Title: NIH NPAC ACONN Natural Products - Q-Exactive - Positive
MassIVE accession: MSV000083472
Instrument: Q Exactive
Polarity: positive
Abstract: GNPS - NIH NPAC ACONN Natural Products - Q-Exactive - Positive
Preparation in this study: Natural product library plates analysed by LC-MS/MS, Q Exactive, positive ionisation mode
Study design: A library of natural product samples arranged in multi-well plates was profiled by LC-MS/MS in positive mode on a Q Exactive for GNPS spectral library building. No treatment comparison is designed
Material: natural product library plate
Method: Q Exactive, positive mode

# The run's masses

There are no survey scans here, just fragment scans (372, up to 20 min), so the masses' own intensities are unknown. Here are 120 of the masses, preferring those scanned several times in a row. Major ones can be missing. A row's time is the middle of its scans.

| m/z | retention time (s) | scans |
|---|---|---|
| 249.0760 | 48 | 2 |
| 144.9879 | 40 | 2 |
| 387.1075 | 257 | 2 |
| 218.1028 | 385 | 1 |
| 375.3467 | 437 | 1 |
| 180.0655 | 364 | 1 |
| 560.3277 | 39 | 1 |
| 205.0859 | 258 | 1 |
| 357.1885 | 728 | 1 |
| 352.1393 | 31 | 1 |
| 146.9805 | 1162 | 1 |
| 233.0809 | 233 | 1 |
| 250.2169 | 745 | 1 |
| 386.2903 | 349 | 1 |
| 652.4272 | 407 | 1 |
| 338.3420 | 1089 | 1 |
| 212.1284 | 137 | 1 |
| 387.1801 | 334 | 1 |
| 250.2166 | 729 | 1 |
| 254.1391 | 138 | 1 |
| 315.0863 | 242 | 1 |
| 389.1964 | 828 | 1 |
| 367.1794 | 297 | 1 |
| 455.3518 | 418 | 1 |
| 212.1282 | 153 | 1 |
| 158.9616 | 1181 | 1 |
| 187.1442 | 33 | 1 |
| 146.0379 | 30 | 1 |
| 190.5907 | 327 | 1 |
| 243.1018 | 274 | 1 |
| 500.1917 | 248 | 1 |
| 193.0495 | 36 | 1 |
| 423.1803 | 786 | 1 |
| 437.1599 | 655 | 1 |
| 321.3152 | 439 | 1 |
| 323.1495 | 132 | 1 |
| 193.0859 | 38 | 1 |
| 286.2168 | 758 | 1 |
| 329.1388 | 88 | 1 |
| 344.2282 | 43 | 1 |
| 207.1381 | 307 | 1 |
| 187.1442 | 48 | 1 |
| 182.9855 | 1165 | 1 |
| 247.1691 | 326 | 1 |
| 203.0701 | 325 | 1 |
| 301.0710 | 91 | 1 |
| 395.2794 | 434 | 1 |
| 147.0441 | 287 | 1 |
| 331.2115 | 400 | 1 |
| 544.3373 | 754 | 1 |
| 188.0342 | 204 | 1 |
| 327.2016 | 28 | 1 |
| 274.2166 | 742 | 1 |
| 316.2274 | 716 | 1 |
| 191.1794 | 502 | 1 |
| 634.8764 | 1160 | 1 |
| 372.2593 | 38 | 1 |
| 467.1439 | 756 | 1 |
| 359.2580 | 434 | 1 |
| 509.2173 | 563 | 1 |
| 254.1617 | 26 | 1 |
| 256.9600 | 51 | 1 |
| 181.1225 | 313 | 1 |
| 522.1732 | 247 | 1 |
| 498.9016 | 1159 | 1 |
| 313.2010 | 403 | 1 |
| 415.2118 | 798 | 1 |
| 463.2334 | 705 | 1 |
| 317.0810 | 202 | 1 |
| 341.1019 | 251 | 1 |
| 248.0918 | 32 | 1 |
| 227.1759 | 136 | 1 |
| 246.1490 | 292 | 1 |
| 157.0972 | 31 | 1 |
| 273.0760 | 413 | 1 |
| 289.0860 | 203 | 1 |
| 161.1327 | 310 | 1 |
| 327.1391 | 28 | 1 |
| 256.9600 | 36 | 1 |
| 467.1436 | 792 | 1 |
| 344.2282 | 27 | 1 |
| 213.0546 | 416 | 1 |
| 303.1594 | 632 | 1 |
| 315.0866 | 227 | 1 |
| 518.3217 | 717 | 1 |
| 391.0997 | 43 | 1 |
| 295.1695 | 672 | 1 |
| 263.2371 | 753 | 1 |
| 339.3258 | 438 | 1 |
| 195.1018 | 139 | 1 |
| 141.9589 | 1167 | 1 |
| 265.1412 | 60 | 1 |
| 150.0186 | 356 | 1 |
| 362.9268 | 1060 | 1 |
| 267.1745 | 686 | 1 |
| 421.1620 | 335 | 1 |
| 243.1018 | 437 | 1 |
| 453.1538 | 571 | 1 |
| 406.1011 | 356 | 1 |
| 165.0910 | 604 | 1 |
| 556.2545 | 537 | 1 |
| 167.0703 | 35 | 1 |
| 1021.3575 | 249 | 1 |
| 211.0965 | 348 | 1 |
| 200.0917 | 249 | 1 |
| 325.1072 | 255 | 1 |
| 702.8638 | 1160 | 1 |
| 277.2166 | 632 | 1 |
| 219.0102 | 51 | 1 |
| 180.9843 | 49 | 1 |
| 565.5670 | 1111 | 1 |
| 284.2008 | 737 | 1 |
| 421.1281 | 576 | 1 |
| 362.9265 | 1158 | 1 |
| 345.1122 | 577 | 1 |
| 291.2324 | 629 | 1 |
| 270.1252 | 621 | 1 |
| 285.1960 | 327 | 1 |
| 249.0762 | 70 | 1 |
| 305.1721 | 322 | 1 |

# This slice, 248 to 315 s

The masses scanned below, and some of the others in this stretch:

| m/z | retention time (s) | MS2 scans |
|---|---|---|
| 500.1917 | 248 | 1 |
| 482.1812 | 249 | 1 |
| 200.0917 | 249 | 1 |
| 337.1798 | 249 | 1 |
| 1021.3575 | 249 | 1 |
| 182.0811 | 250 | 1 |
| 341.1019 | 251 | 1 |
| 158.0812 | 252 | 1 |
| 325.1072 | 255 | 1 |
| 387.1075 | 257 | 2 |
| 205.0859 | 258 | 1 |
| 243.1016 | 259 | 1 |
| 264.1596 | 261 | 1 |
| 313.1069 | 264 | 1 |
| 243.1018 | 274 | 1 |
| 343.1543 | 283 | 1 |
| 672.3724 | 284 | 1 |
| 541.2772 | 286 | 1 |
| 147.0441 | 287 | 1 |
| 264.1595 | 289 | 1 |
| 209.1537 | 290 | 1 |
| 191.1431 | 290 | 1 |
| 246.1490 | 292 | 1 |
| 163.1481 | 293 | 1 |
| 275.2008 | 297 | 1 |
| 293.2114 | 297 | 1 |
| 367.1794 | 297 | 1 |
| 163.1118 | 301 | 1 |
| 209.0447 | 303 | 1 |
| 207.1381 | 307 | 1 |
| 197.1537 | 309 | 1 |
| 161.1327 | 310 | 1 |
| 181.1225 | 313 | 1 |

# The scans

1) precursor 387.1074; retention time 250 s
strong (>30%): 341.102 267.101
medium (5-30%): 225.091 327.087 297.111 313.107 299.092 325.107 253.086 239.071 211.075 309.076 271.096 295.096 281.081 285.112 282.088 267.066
Ion C20H19O8+, likely [M+H]+ of C20H18O8; structure open. (p = 0.94). Likely class: Benzene and substituted derivatives.
Peaks:
m/z 341.102 C19H17O6+ (loss of CH2O2)
m/z 327.087 C18H15O6+ (loss of C2H4O2)
m/z 325.107 C19H17O5+ (loss of CH2O3)
m/z 313.107 C18H17O5+ (loss of C2H2O3)
m/z 309.076 C18H13O5+ (loss of C2H6O3)
m/z 299.092 C17H15O5+ (loss of C3H4O3)
m/z 295.096 C18H15O4+ (loss of C2H4O4)
m/z 285.112 C17H17O4+
m/z 281.081 C17H13O4+
m/z 271.096 C16H15O4+
m/z 267.101 C17H15O3+
m/z 267.066 C16H11O4+
m/z 253.086 C16H13O3+
m/z 239.071 C15H11O3+
m/z 225.091 C15H13O2+
m/z 211.075 C14H11O2+
Ranked candidates for C20H18O8 [M+H]+:
0.31 Terphenolide, COc1cc(-c2ccc(O)cc2)c(OC)c(O)c1C1=CC(=O)OC1CC(=O)O
0.10 COc1c(C2=CC(=O)CC(OC)C(=O)O2)cc(O)c(-c2ccc(O)cc2)c1O
0.04 COc1cc(C2=CC(=O)OC2CC(=O)O)c(OC)c(O)c1-c1ccc(O)cc1
0.55 not listed

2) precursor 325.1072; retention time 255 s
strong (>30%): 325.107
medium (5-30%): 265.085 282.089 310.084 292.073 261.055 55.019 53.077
Composition C19H17O5+; not identified further. (p = 0.99).
Peaks:
m/z 325.107 precursor
m/z 310.084 C18H14O5+•
m/z 292.073 C18H12O4+•
m/z 282.089 C17H14O4+•
m/z 265.085 C17H13O3+ (loss of C2H4O2)
m/z 261.055 C17H9O3+
m/z 55.019 C3H3O+

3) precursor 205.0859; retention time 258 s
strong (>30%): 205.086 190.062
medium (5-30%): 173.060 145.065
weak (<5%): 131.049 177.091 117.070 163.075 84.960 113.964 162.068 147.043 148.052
Composition C12H13O3+; not identified further. (p = 1.00).
Peaks:
m/z 205.086 precursor
m/z 190.062 C11H10O3+•
m/z 177.091 C11H13O2+ (loss of CO)
m/z 173.060 C11H9O2+ (loss of CH4O)
m/z 163.075 C10H11O2+ (loss of C2H2O)
m/z 145.065 C10H9O+ (loss of C2H4O2)
m/z 131.049 C9H7O+ (loss of C3H6O2)
m/z 117.070 C9H9+ (loss of C3H4O3)

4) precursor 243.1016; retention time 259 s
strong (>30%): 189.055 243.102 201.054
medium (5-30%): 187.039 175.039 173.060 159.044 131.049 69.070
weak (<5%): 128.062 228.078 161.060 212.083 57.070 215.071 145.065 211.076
Composition C15H15O3+; not identified further. (p = 1.00).
Peaks:
m/z 243.102 precursor
m/z 201.054 C12H9O3+ (loss of C3H6)
m/z 189.055 C11H9O3+ (loss of C4H6)
m/z 187.039 C11H7O3+ (loss of C4H8)
m/z 175.039 C10H7O3+ (loss of C5H8)
m/z 173.060 C11H9O2+ (loss of C4H6O)
m/z 161.060 C10H9O2+ (loss of C5H6O)
m/z 159.044 C10H7O2+ (loss of C5H8O)
m/z 131.049 C9H7O+
m/z 69.070 C5H9+

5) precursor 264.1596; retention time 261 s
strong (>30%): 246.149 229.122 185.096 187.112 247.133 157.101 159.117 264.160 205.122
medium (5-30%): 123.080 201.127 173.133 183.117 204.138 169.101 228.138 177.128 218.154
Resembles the [M+H]+ spectrum of Cycloheximide (CC1CC(C)C(=O)C(C(O)CC2CC(=O)NC(=O)C2)C1, m/z 282.1700); the precursor differs by -H2O. That gives C15H22NO3+. The link is tentative.
Peaks:
m/z 264.160 precursor
m/z 247.133 C15H19O3+ (loss of NH3)
m/z 246.149 C15H20NO2+ (loss of H2O)
m/z 229.122 C15H17O2+ (loss of H2O + NH3)
m/z 228.138 C15H18NO+ (loss of 2 H2O)
m/z 218.154 C14H20NO+ (loss of CH2O2)
m/z 205.122 C13H17O2+ (loss of C2H5NO)
m/z 201.127 C14H17O+ (loss of CH5NO2)
m/z 187.112 C13H15O+ (loss of C2H7NO2)
m/z 185.096 C13H13O+
m/z 183.117 C14H15+
m/z 177.128 C12H17O+ (loss of C3H5NO2)
m/z 173.133 C13H17+ (loss of C2H5NO3)
m/z 169.101 C13H13+
m/z 159.117 C12H15+
m/z 157.101 C12H13+
m/z 123.080 C8H11O+

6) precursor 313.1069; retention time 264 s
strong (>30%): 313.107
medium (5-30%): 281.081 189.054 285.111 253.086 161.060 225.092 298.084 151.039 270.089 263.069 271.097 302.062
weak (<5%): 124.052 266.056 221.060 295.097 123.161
Composition C18H17O5+; not identified further. (p = 0.99).
Peaks:
m/z 313.107 precursor
m/z 298.084 C17H14O5+•
m/z 295.097 C18H15O4+ (loss of H2O)
m/z 285.111 C17H17O4+ (loss of CO)
m/z 281.081 C17H13O4+ (loss of CH4O)
m/z 271.097 C16H15O4+ (loss of C2H2O)
m/z 270.089 C16H14O4+•
m/z 253.086 C16H13O3+ (loss of C2H4O2)
m/z 225.092 C15H13O2+ (loss of C3H4O3)
m/z 221.060 C15H9O2+ (loss of C3H8O3)
m/z 189.054 C11H9O3+
m/z 161.060 C10H9O2+
m/z 151.039 C8H7O3+
m/z 124.052 C7H8O2+•

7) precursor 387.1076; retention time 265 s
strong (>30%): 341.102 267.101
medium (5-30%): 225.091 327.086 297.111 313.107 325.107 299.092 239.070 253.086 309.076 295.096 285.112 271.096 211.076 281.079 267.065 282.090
Ion C20H19O8+, likely [M+H]+ of C20H18O8; structure open. (p = 0.94). Likely class: Benzene and substituted derivatives.
Peaks:
m/z 341.102 C19H17O6+ (loss of CH2O2)
m/z 327.086 C18H15O6+ (loss of C2H4O2)
m/z 325.107 C19H17O5+ (loss of CH2O3)
m/z 313.107 C18H17O5+ (loss of C2H2O3)
m/z 309.076 C18H13O5+ (loss of C2H6O3)
m/z 299.092 C17H15O5+ (loss of C3H4O3)
m/z 297.111 C18H17O4+ (loss of C2H2O4)
m/z 295.096 C18H15O4+ (loss of C2H4O4)
m/z 285.112 C17H17O4+
m/z 271.096 C16H15O4+
m/z 267.101 C17H15O3+
m/z 267.065 C16H11O4+
m/z 253.086 C16H13O3+
m/z 239.070 C15H11O3+
m/z 225.091 C15H13O2+
m/z 211.076 C14H11O2+
Ranked candidates for C20H18O8 [M+H]+:
0.31 Terphenolide, COc1cc(-c2ccc(O)cc2)c(OC)c(O)c1C1=CC(=O)OC1CC(=O)O
0.10 COc1c(C2=CC(=O)CC(OC)C(=O)O2)cc(O)c(-c2ccc(O)cc2)c1O
0.04 COc1cc(C2=CC(=O)OC2CC(=O)O)c(OC)c(O)c1-c1ccc(O)cc1
0.55 not listed

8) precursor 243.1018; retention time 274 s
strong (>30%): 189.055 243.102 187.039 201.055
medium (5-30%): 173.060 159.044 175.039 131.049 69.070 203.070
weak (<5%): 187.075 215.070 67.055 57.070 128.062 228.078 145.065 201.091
Composition C15H15O3+; not identified further. (p = 1.00). Likely class: Coumarins and derivatives.
Peaks:
m/z 243.102 precursor
m/z 215.070 C13H11O3+ (loss of C2H4)
m/z 203.070 C12H11O3+ (loss of C3H4)
m/z 201.055 C12H9O3+ (loss of C3H6)
m/z 189.055 C11H9O3+ (loss of C4H6)
m/z 187.075 C12H11O2+ (loss of C3H4O)
m/z 187.039 C11H7O3+ (loss of C4H8)
m/z 175.039 C10H7O3+ (loss of C5H8)
m/z 173.060 C11H9O2+ (loss of C4H6O)
m/z 159.044 C10H7O2+ (loss of C5H8O)
m/z 131.049 C9H7O+
m/z 69.070 C5H9+

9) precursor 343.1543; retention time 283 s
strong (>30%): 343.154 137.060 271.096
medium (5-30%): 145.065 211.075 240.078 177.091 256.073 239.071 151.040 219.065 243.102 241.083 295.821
Composition C20H23O5+; not identified further. (p = 0.99).
Peaks:
m/z 343.154 precursor
m/z 271.096 C16H15O4+ (loss of C4H8O)
m/z 256.073 C15H12O4+•
m/z 243.102 C15H15O3+
m/z 240.078 C15H12O3+•
m/z 239.071 C15H11O3+
m/z 219.065 C12H11O4+
m/z 211.075 C14H11O2+
m/z 177.091 C11H13O2+
m/z 151.040 C8H7O3+
m/z 145.065 C10H9O+
m/z 137.060 C8H9O2+

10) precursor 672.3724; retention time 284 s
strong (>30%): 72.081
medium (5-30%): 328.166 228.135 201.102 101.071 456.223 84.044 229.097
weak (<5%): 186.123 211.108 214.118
Low-mass fragments fit 101.071 C4H9N2O+, 84.044 C4H6NO+, 72.081 C4H10N+.

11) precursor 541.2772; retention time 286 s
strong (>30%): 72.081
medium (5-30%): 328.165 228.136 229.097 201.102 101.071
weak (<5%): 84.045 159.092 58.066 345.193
Low-mass fragments fit 101.071 C4H9N2O+, 72.081 C4H10N+. Tentative formulas, best first: C27H37N6O6+, score 0.08.

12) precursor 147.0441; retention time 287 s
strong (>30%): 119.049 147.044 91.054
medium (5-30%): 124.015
Composition C9H7O2+; not identified further. (p = 1.00).
Peaks:
m/z 147.044 precursor
m/z 119.049 C8H7O+ (loss of CO)
m/z 91.054 C7H7+ (loss of C2O2)

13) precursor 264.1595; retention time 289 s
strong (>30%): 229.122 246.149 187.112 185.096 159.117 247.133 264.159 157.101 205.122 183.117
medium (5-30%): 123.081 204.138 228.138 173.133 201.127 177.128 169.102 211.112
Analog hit: Cycloheximide | CC1CC(C)C(=O)C(C(O)CC2CC(=O)NC(=O)C2)C1 | [M+H]+ | delta -18.0106 | -H2O. Ion formula C15H22NO3+. The formula is firmer than the structure.
Peaks:
m/z 264.159 precursor
m/z 247.133 C15H19O3+ (loss of NH3)
m/z 246.149 C15H20NO2+ (loss of H2O)
m/z 229.122 C15H17O2+ (loss of H2O + NH3)
m/z 228.138 C15H18NO+ (loss of 2 H2O)
m/z 211.112 C15H15O+ (loss of 2 H2O + NH3)
m/z 205.122 C13H17O2+ (loss of C2H5NO)
m/z 204.138 C13H18NO+ (loss of C2H4O2)
m/z 201.127 C14H17O+ (loss of CH5NO2)
m/z 187.112 C13H15O+ (loss of C2H7NO2)
m/z 185.096 C13H13O+
m/z 183.117 C14H15+
m/z 177.128 C12H17O+ (loss of C3H5NO2)
m/z 173.133 C13H17+ (loss of C2H5NO3)
m/z 169.102 C13H13+
m/z 159.117 C12H15+
m/z 157.101 C12H13+
m/z 123.081 C8H11O+

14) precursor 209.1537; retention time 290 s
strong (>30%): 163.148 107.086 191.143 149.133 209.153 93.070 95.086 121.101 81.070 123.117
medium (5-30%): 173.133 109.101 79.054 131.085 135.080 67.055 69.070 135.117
Composition C13H21O2+; not identified further. (p = 1.00).
Peaks:
m/z 209.153 precursor
m/z 191.143 C13H19O+ (loss of H2O)
m/z 173.133 C13H17+ (loss of 2 H2O)
m/z 163.148 C12H19+ (loss of CH2O2)
m/z 149.133 C11H17+ (loss of C2H4O2)
m/z 135.117 C10H15+ (loss of C3H6O2)
m/z 135.080 C9H11O+ (loss of C4H10O)
m/z 131.085 C10H11+
m/z 123.117 C9H15+ (loss of C4H6O2)
m/z 121.101 C9H13+ (loss of C4H8O2)
m/z 109.101 C8H13+
m/z 107.086 C8H11+
m/z 95.086 C7H11+
m/z 93.070 C7H9+
m/z 81.070 C6H9+
m/z 79.054 C6H7+
m/z 69.070 C5H9+
m/z 67.055 C5H7+

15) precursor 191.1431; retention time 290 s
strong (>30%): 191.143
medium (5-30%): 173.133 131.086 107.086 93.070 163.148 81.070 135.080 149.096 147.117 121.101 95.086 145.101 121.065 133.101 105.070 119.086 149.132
Composition C13H19O+; not identified further. (p = 1.00).
Peaks:
m/z 191.143 precursor
m/z 173.133 C13H17+ (loss of H2O)
m/z 163.148 C12H19+ (loss of CO)
m/z 149.132 C11H17+ (loss of C2H2O)
m/z 149.096 C10H13O+ (loss of C3H6)
m/z 147.117 C11H15+ (loss of C2H4O)
m/z 145.101 C11H13+ (loss of C2H6O)
m/z 135.080 C9H11O+ (loss of C4H8)
m/z 133.101 C10H13+ (loss of C3H6O)
m/z 131.086 C10H11+ (loss of C3H8O)
m/z 121.101 C9H13+ (loss of C4H6O)
m/z 121.065 C8H9O+ (loss of C5H10)
m/z 119.086 C9H11+ (loss of C4H8O)
m/z 107.086 C8H11+ (loss of C5H8O)
m/z 105.070 C8H9+ (loss of C5H10O)
m/z 95.086 C7H11+ (loss of C6H8O)
m/z 93.070 C7H9+ (loss of C6H10O)
m/z 81.070 C6H9+

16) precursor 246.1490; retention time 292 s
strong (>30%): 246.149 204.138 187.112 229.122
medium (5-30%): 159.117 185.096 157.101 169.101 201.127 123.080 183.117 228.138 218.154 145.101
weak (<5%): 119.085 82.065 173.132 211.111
Composition C15H20NO2+; not identified further. (p = 0.99).
Peaks:
m/z 246.149 precursor
m/z 229.122 C15H17O2+ (loss of NH3)
m/z 228.138 C15H18NO+ (loss of H2O)
m/z 218.154 C14H20NO+ (loss of CO)
m/z 211.111 C15H15O+ (loss of H2O + NH3)
m/z 204.138 C13H18NO+ (loss of C2H2O)
m/z 201.127 C14H17O+ (loss of CH3NO)
m/z 187.112 C13H15O+ (loss of C2H5NO)
m/z 185.096 C13H13O+ (loss of C2H7NO)
m/z 183.117 C14H15+ (loss of CH5NO2)
m/z 173.132 C13H17+ (loss of C2H3NO2)
m/z 169.101 C13H13+ (loss of C2H7NO2)
m/z 159.117 C12H15+ (loss of C3H5NO2)
m/z 157.101 C12H13+ (loss of C3H7NO2)
m/z 145.101 C11H13+
m/z 123.080 C8H11O+
m/z 119.085 C9H11+
m/z 82.065 C5H8N+

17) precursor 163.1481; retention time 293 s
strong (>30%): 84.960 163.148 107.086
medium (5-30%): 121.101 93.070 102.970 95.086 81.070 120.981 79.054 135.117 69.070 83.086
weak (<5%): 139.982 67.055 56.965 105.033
Composition C12H19+; not identified further. (p = 0.99).
Peaks:
m/z 163.148 precursor
m/z 135.117 C10H15+ (loss of C2H4)
m/z 121.101 C9H13+ (loss of C3H6)
m/z 107.086 C8H11+ (loss of C4H8)
m/z 95.086 C7H11+ (loss of C5H8)
m/z 93.070 C7H9+ (loss of C5H10)
m/z 83.086 C6H11+ (loss of C6H8)
m/z 81.070 C6H9+ (loss of C6H10)
m/z 79.054 C6H7+ (loss of C6H12)
m/z 69.070 C5H9+ (loss of C7H10)

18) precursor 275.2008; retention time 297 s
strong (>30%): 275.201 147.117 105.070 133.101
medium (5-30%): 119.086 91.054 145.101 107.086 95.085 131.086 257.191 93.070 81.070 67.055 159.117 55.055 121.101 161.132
Composition C18H27O2+; not identified further. (p = 1.00). Likely class: Fatty Acyls.
Peaks:
m/z 275.201 precursor
m/z 257.191 C18H25O+ (loss of H2O)
m/z 161.132 C12H17+
m/z 159.117 C12H15+
m/z 147.117 C11H15+
m/z 145.101 C11H13+
m/z 133.101 C10H13+
m/z 131.086 C10H11+
m/z 121.101 C9H13+
m/z 119.086 C9H11+
m/z 107.086 C8H11+
m/z 105.070 C8H9+
m/z 95.085 C7H11+
m/z 93.070 C7H9+
m/z 91.054 C7H7+
m/z 81.070 C6H9+
m/z 67.055 C5H7+
m/z 55.055 C4H7+

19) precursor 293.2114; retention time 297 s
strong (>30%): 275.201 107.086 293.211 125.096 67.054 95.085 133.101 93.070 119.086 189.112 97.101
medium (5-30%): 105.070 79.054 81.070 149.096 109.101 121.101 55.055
Composition C18H29O3+; not identified further. (p = 1.00). Likely class: Fatty Acyls.
Peaks:
m/z 293.211 precursor
m/z 275.201 C18H27O2+ (loss of H2O)
m/z 149.096 C10H13O+
m/z 133.101 C10H13+
m/z 125.096 C8H13O+
m/z 121.101 C9H13+
m/z 119.086 C9H11+
m/z 109.101 C8H13+
m/z 107.086 C8H11+
m/z 105.070 C8H9+
m/z 97.101 C7H13+
m/z 95.085 C7H11+
m/z 93.070 C7H9+
m/z 81.070 C6H9+
m/z 79.054 C6H7+
m/z 67.054 C5H7+
m/z 55.055 C4H7+

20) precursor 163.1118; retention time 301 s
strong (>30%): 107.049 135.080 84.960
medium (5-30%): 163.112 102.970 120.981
Composition C11H15O+; not identified further. (p = 0.99).
Peaks:
m/z 163.112 precursor
m/z 135.080 C9H11O+ (loss of C2H4)
m/z 107.049 C7H7O+ (loss of C4H8)

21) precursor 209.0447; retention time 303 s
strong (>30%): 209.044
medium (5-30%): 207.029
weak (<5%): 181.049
Best ion formula, uncertain: C10H9O5+.

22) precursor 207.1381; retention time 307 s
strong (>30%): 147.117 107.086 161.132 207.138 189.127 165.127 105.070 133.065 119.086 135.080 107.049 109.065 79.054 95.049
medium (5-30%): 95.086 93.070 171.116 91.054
Composition C13H19O2+; not identified further. (p = 1.00).
Peaks:
m/z 207.138 precursor
m/z 189.127 C13H17O+ (loss of H2O)
m/z 171.116 C13H15+ (loss of 2 H2O)
m/z 165.127 C11H17O+ (loss of C2H2O)
m/z 161.132 C12H17+ (loss of CH2O2)
m/z 147.117 C11H15+ (loss of C2H4O2)
m/z 135.080 C9H11O+ (loss of C4H8O)
m/z 133.065 C9H9O+ (loss of C4H10O)
m/z 119.086 C9H11+ (loss of C4H8O2)
m/z 109.065 C7H9O+ (loss of C6H10O)
m/z 107.086 C8H11+
m/z 107.049 C7H7O+
m/z 105.070 C8H9+
m/z 95.086 C7H11+
m/z 95.049 C6H7O+
m/z 93.070 C7H9+
m/z 91.054 C7H7+
m/z 79.054 C6H7+

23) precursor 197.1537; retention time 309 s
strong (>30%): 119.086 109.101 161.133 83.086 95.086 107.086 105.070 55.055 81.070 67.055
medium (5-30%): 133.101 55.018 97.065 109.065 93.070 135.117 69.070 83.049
Composition C12H21O2+; not identified further. (p = 1.00).
Peaks:
m/z 161.133 C12H17+ (loss of 2 H2O)
m/z 135.117 C10H15+ (loss of C2H6O2)
m/z 133.101 C10H13+
m/z 119.086 C9H11+
m/z 109.101 C8H13+ (loss of C4H8O2)
m/z 109.065 C7H9O+ (loss of C5H12O)
m/z 107.086 C8H11+ (loss of C4H10O2)
m/z 105.070 C8H9+
m/z 97.065 C6H9O+
m/z 95.086 C7H11+
m/z 93.070 C7H9+
m/z 83.086 C6H11+
m/z 83.049 C5H7O+
m/z 81.070 C6H9+
m/z 69.070 C5H9+
m/z 67.055 C5H7+
m/z 55.055 C4H7+
m/z 55.018 C3H3O+

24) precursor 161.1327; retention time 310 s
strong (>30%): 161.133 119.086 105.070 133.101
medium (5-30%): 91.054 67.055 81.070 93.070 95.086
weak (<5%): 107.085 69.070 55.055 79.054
Composition C12H17+; not identified further. (p = 0.99).
Peaks:
m/z 161.133 precursor
m/z 133.101 C10H13+ (loss of C2H4)
m/z 119.086 C9H11+ (loss of C3H6)
m/z 107.085 C8H11+ (loss of C4H6)
m/z 105.070 C8H9+ (loss of C4H8)
m/z 95.086 C7H11+ (loss of C5H6)
m/z 93.070 C7H9+ (loss of C5H8)
m/z 91.054 C7H7+ (loss of C5H10)
m/z 81.070 C6H9+ (loss of C6H8)
m/z 69.070 C5H9+ (loss of C7H8)
m/z 67.055 C5H7+ (loss of C7H10)

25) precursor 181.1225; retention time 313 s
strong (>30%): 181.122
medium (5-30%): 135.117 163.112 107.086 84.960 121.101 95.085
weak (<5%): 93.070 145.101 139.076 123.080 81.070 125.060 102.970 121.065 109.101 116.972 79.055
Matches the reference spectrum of Dihydroactinidiolide. Formula C11H16O2, ion [M+H]+, structure CC1(C)CCCC2(C)OC(=O)C=C12. Compound class: Organoheterocyclic compounds / Benzofurans.
Peaks:
m/z 181.122 precursor
m/z 163.112 C11H15O+ (loss of H2O)
m/z 145.101 C11H13+ (loss of 2 H2O)
m/z 139.076 C8H11O2+ (loss of C3H6)
m/z 135.117 C10H15+ (loss of CH2O2)
m/z 125.060 C7H9O2+ (loss of C4H8)
m/z 123.080 C8H11O+ (loss of C3H6O)
m/z 121.101 C9H13+ (loss of C2H4O2)
m/z 121.065 C8H9O+ (loss of C3H8O)
m/z 109.101 C8H13+ (loss of C3H4O2)
m/z 107.086 C8H11+ (loss of C3H6O2)
m/z 95.085 C7H11+ (loss of C4H6O2)
m/z 93.070 C7H9+ (loss of C4H8O2)
m/z 81.070 C6H9+
m/z 79.055 C6H7+

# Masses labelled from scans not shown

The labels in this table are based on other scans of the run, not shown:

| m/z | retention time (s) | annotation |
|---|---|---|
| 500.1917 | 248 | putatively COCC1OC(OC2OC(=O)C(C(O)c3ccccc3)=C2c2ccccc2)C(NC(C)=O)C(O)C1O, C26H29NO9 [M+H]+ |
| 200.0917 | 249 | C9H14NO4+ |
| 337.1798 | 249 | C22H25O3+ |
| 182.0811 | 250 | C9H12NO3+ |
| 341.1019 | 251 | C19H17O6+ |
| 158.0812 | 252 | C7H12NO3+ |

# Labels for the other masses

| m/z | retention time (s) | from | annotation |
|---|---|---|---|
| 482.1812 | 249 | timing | probably [M+H-H2O]+ of the molecule that gives 500.1917 (C26H29NO9) |
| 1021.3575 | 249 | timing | probably [2M+Na]+ of the molecule that gives 500.1917 (C26H29NO9) |
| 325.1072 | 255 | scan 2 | C19H17O5+ |
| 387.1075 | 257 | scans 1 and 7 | probably C20H18O8 [M+H]+ |
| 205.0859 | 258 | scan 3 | C12H13O3+ |
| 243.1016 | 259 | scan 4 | C15H15O3+ |
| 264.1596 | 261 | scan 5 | C15H22NO3+ |
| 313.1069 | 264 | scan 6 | C18H17O5+ |
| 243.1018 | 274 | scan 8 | C15H15O3+ |
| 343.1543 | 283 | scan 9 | C20H23O5+ |
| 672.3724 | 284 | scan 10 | no label |
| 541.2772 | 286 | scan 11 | no label |
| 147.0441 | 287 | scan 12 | C9H7O2+ |
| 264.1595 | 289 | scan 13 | C15H22NO3+ |
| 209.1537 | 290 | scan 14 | C13H21O2+ |
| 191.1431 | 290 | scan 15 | C13H19O+ |
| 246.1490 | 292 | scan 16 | C15H20NO2+ |
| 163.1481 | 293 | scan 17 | C12H19+ |
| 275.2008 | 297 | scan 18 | C18H27O2+ |
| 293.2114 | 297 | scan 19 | C18H29O3+ |
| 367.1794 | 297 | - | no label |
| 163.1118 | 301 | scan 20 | C11H15O+ |
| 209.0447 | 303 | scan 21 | tentatively C10H9O5+ |
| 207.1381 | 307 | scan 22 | C13H19O2+ |
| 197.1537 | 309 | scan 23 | C12H21O2+ |
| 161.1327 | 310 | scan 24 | C12H17+ |
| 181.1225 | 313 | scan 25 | putatively Dihydroactinidiolide, C11H16O2 [M+H]+ |

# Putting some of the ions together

- At 248 s, 3 masses probably come from one molecule, putatively COCC1OC(OC2OC(=O)C(C(O)c3ccccc3)=C2c2ccccc2)C(NC(C)=O)C(O)C1O (C26H29NO9): 500.1917 [M+H]+, 482.1812 [M+H-H2O]+ and 1021.3575 [2M+Na]+.